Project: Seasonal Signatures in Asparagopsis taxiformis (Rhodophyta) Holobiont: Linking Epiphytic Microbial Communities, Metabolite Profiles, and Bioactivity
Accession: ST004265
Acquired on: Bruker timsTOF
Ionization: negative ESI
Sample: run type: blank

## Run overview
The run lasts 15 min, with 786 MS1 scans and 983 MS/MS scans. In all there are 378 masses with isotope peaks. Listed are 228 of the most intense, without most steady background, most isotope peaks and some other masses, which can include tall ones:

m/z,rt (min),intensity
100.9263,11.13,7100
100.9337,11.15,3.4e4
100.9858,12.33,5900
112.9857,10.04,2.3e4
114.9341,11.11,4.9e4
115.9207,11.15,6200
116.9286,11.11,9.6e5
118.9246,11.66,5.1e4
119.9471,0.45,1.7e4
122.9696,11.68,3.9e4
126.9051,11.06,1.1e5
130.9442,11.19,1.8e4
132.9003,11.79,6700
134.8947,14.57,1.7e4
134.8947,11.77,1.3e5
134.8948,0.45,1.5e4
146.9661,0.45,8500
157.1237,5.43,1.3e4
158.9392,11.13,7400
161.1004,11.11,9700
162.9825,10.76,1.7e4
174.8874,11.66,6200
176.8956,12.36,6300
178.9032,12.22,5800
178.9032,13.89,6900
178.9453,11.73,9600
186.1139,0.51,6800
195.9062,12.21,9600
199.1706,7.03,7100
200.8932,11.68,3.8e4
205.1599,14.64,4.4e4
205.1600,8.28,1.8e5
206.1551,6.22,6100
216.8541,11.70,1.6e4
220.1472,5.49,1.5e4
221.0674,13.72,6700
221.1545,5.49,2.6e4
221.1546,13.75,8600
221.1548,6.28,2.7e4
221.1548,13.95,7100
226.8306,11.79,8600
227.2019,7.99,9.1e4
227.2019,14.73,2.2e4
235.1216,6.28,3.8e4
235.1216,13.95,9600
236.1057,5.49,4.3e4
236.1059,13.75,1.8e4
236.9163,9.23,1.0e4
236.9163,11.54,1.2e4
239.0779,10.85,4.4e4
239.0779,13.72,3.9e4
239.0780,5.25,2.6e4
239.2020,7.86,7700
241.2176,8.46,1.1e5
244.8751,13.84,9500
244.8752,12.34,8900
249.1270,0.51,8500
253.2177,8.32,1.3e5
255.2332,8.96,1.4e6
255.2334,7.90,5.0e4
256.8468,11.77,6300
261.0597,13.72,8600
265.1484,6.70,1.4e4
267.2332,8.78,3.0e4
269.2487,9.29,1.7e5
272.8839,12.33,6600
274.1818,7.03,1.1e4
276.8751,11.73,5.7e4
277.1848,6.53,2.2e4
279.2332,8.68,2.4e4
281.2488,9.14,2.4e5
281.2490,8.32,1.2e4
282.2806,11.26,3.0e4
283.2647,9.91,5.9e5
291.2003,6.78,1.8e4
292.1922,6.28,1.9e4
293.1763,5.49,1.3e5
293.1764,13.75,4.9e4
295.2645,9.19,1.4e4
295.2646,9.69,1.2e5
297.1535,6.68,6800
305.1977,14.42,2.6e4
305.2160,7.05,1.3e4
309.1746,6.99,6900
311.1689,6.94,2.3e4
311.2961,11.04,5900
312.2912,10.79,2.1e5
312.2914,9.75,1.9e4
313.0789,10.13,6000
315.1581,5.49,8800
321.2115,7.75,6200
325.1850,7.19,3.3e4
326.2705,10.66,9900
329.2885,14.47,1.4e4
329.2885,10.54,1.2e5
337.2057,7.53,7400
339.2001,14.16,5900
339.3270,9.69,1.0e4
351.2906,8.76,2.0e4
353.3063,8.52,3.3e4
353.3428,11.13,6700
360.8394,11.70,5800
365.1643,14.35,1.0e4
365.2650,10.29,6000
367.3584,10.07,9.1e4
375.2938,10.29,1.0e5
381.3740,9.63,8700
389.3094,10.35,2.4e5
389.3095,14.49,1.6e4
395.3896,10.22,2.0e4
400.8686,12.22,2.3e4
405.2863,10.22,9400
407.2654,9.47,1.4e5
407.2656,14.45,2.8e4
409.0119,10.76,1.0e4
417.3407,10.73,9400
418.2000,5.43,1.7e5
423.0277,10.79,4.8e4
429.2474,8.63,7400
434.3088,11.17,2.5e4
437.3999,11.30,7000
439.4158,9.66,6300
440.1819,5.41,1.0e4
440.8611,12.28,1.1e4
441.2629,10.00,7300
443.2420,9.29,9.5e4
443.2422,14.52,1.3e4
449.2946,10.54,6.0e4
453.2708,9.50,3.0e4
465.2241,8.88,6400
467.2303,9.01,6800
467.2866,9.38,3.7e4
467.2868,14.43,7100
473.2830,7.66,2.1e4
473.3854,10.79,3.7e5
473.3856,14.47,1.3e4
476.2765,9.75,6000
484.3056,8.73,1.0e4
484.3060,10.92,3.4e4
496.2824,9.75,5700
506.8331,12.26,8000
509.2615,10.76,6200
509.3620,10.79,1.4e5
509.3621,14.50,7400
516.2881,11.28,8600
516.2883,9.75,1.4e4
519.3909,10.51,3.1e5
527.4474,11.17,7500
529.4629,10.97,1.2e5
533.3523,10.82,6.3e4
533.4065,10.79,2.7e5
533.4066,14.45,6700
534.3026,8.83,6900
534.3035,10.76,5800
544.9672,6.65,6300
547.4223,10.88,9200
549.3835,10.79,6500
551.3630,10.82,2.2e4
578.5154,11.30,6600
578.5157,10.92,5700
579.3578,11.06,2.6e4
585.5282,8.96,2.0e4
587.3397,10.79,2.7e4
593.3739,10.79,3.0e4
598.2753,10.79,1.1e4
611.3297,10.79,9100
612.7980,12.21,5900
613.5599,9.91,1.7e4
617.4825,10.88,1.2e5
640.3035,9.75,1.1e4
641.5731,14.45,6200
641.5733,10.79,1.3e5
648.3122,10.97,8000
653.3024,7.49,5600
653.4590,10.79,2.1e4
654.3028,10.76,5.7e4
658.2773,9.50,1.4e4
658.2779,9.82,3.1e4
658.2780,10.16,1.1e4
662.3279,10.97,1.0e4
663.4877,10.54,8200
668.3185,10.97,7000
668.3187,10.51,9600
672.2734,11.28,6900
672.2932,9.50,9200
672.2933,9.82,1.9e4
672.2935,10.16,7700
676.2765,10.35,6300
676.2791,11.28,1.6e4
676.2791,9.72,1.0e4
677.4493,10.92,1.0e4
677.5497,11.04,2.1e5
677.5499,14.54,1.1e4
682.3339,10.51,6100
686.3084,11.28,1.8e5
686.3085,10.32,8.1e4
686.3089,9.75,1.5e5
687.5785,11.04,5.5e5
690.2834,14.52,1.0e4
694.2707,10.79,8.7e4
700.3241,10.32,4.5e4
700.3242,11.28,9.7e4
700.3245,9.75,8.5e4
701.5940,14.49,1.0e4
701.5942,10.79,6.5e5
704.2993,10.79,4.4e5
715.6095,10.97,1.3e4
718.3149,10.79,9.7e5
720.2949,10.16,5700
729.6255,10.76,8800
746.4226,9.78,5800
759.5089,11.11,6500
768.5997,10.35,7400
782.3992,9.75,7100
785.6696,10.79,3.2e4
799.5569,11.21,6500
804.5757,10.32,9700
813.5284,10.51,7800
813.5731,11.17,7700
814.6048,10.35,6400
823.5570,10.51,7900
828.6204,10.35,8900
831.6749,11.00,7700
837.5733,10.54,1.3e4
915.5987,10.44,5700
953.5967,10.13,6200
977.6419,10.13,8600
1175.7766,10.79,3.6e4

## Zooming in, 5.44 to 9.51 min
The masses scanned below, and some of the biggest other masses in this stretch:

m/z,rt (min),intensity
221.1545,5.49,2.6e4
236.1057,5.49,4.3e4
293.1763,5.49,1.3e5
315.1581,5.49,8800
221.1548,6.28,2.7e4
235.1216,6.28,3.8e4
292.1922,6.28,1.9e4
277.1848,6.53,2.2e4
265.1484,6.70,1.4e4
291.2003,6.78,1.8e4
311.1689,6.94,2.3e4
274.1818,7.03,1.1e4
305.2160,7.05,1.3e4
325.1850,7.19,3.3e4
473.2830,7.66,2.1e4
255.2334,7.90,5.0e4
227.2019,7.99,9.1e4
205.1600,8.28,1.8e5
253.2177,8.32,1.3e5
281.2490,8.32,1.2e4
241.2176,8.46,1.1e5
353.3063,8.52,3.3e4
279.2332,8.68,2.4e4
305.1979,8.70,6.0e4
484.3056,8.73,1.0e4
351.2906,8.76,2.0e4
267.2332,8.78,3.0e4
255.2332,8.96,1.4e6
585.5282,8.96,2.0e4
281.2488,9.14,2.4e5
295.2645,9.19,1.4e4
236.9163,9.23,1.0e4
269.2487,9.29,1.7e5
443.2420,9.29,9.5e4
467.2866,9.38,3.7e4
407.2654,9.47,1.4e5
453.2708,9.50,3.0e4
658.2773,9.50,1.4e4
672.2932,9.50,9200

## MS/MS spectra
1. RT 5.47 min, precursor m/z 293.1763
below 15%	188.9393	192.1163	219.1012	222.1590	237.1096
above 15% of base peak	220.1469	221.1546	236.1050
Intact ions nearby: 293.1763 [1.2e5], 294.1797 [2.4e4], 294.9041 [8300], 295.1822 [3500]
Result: Ion formula C17H25O4-; adduct and structure open.
Assigned peaks:
  236.1050 C13H16O4-•
  221.1546 C14H21O2-
  220.1469 C14H20O2-•

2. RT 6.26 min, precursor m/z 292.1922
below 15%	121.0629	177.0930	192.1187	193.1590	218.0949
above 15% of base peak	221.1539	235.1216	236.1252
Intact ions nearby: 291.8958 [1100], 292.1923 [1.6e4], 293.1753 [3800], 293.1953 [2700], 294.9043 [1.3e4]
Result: C17H26NO3-; most likely C17H27NO3 as [M-H]-. No structure assigned.
Assigned peaks:
  235.1216 C13H17NO3-•
  221.1539 C14H21O2-
  193.1590 C13H21O-
  177.0930 C11H13O2-

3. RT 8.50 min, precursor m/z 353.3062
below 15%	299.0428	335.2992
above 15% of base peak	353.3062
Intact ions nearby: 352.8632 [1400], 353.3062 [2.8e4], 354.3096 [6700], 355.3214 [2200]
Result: Ion formula C22H41O3-; adduct and structure open. This scan alone may not settle the call.

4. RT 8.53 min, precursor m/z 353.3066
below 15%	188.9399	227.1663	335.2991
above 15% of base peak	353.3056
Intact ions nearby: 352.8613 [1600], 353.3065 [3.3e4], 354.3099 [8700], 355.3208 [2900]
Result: Ion formula C22H41O3-; adduct and structure open. This scan alone may not settle the call.

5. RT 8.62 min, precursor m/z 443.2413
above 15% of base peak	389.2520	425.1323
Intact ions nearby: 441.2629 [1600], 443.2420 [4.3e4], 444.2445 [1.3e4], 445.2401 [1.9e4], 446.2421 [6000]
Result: Best ion formula, uncertain: C20H40ClO8-. This ion alone may not settle the call.

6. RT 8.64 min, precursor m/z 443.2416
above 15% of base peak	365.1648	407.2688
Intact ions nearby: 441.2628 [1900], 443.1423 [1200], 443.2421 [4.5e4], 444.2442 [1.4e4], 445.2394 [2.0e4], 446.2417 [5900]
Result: Best ion formula, uncertain: C20H40ClO8-. This ion alone may not settle the call. Much of the strong signal is not assigned to this ion.

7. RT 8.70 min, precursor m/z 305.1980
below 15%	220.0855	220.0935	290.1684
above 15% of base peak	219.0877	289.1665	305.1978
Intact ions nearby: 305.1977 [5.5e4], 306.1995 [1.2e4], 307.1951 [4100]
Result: Best ion formula, uncertain: C15H29O6-. This scan alone may not settle the call.
Assigned peaks:
  305.1978 C15H29O6- (precursor)
  289.1665 C14H25O6-
  219.0877 C9H15O6-

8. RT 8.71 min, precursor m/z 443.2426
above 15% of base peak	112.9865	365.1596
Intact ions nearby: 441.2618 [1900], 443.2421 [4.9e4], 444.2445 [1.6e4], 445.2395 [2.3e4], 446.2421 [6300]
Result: Ion formula C26H35O6-; adduct and structure open. This scan alone may not settle the call. Much of the strong signal is not assigned to this ion.

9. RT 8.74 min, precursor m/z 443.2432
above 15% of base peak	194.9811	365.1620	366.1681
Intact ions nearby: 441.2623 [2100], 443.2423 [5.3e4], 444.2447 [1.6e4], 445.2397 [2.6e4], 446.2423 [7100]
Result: Ion formula C26H35O6-; adduct and structure open. This scan alone may not settle the call. Much of the strong signal is not assigned to this ion.

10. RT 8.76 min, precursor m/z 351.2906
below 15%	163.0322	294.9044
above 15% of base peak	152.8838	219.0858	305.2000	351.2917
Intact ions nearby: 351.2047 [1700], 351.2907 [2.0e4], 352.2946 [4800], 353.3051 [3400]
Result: Ion formula C22H39O3-; adduct and structure open. This scan alone may not settle the call. Much of the strong signal is not assigned to this ion.

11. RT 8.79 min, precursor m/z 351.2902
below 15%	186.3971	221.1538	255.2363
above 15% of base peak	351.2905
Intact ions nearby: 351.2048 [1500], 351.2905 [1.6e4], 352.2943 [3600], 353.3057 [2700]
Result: Ion formula C22H39O3-; adduct and structure open. This scan alone may not settle the call.

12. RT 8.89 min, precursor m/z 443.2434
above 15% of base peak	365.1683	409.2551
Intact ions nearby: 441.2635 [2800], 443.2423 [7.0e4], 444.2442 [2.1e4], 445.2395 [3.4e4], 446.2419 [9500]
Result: Ion formula C26H35O6-; adduct and structure open. This scan alone may not settle the call. Much of the strong signal is not assigned to this ion.

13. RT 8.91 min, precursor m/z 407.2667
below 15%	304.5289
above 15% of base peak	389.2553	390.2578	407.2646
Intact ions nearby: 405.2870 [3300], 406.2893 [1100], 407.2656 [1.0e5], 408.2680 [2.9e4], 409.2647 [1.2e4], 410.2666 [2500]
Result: Best ion formula, uncertain: C20H39O8-. This scan alone may not settle the call.
Assigned peaks:
  407.2646 C20H39O8- (precursor)
  389.2553 C20H37O7-

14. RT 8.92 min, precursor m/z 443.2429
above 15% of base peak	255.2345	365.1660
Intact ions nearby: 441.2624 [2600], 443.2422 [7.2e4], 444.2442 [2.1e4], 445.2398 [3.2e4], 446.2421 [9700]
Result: Best ion formula, uncertain: C20H40ClO8-. This ion alone may not settle the call. Much of the strong signal is not assigned to this ion.

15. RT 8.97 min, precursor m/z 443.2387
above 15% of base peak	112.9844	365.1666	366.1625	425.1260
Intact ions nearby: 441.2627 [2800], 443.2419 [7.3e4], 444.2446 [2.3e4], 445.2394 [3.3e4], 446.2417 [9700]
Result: Best ion formula, uncertain: C24H40ClO3S-. This ion alone may not settle the call. Much of the strong signal is not assigned to this ion.

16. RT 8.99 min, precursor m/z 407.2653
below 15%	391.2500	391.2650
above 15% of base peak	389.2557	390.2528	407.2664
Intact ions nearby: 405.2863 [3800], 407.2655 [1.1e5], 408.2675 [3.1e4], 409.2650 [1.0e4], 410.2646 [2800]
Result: Best ion formula, uncertain: C20H39O8-. This scan alone may not settle the call.
Assigned peaks:
  407.2664 C20H39O8- (precursor)
  389.2557 C20H37O7-

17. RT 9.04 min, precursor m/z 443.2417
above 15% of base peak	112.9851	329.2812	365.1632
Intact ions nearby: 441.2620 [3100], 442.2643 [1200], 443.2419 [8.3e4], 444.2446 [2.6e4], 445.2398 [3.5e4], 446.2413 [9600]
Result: Best ion formula, uncertain: C20H40ClO8-. This ion alone may not settle the call. Much of the strong signal is not assigned to this ion.

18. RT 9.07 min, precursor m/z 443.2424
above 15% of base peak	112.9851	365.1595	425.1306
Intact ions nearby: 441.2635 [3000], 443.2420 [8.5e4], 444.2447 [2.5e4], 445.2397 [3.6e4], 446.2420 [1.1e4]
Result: Ion formula C26H35O6-; adduct and structure open. This scan alone may not settle the call. Much of the strong signal is not assigned to this ion.

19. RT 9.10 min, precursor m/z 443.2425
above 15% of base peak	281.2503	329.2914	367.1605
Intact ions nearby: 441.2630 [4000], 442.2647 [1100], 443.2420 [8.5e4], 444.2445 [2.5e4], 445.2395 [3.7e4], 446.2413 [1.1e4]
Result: Ion formula C26H35O6-; adduct and structure open. This scan alone may not settle the call. Much of the strong signal is not assigned to this ion.

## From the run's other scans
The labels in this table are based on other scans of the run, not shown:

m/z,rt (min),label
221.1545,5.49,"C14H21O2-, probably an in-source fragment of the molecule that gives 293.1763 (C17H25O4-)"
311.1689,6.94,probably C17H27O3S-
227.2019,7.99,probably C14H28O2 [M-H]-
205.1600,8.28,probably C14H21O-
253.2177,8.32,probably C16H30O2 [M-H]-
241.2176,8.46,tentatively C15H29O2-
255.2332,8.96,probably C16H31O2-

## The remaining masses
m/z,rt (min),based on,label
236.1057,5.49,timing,probably an in-source fragment of the molecule that gives 293.1763 (C17H25O4-)
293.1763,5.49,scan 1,C17H25O4-
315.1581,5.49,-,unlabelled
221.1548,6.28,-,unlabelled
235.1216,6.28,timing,probably an in-source fragment of the molecule that gives 292.1922 (C17H27NO3)
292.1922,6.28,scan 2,probably C17H27NO3 [M-H]-
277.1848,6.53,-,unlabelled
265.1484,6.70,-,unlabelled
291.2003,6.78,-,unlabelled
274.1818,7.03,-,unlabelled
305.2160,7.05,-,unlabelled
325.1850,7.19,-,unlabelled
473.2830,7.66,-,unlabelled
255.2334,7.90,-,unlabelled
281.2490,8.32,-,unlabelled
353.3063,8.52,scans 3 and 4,probably C22H41O3-
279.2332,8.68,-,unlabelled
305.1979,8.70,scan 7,tentatively C15H29O6-
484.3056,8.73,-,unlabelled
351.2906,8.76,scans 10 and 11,probably C22H39O3- (the spectrum may be mixed)
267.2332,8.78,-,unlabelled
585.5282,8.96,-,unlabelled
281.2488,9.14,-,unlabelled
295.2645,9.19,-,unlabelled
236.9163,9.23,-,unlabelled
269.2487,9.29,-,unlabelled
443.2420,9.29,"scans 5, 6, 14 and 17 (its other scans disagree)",tentatively C20H40ClO8-
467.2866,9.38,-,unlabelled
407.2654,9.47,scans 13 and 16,tentatively C20H39O8-
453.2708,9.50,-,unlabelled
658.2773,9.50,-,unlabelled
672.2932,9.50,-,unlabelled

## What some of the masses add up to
- At 6.28 min, 2 masses probably come from one molecule, C17H27NO3: 292.1922 [M-H]- and 235.1216 fragment.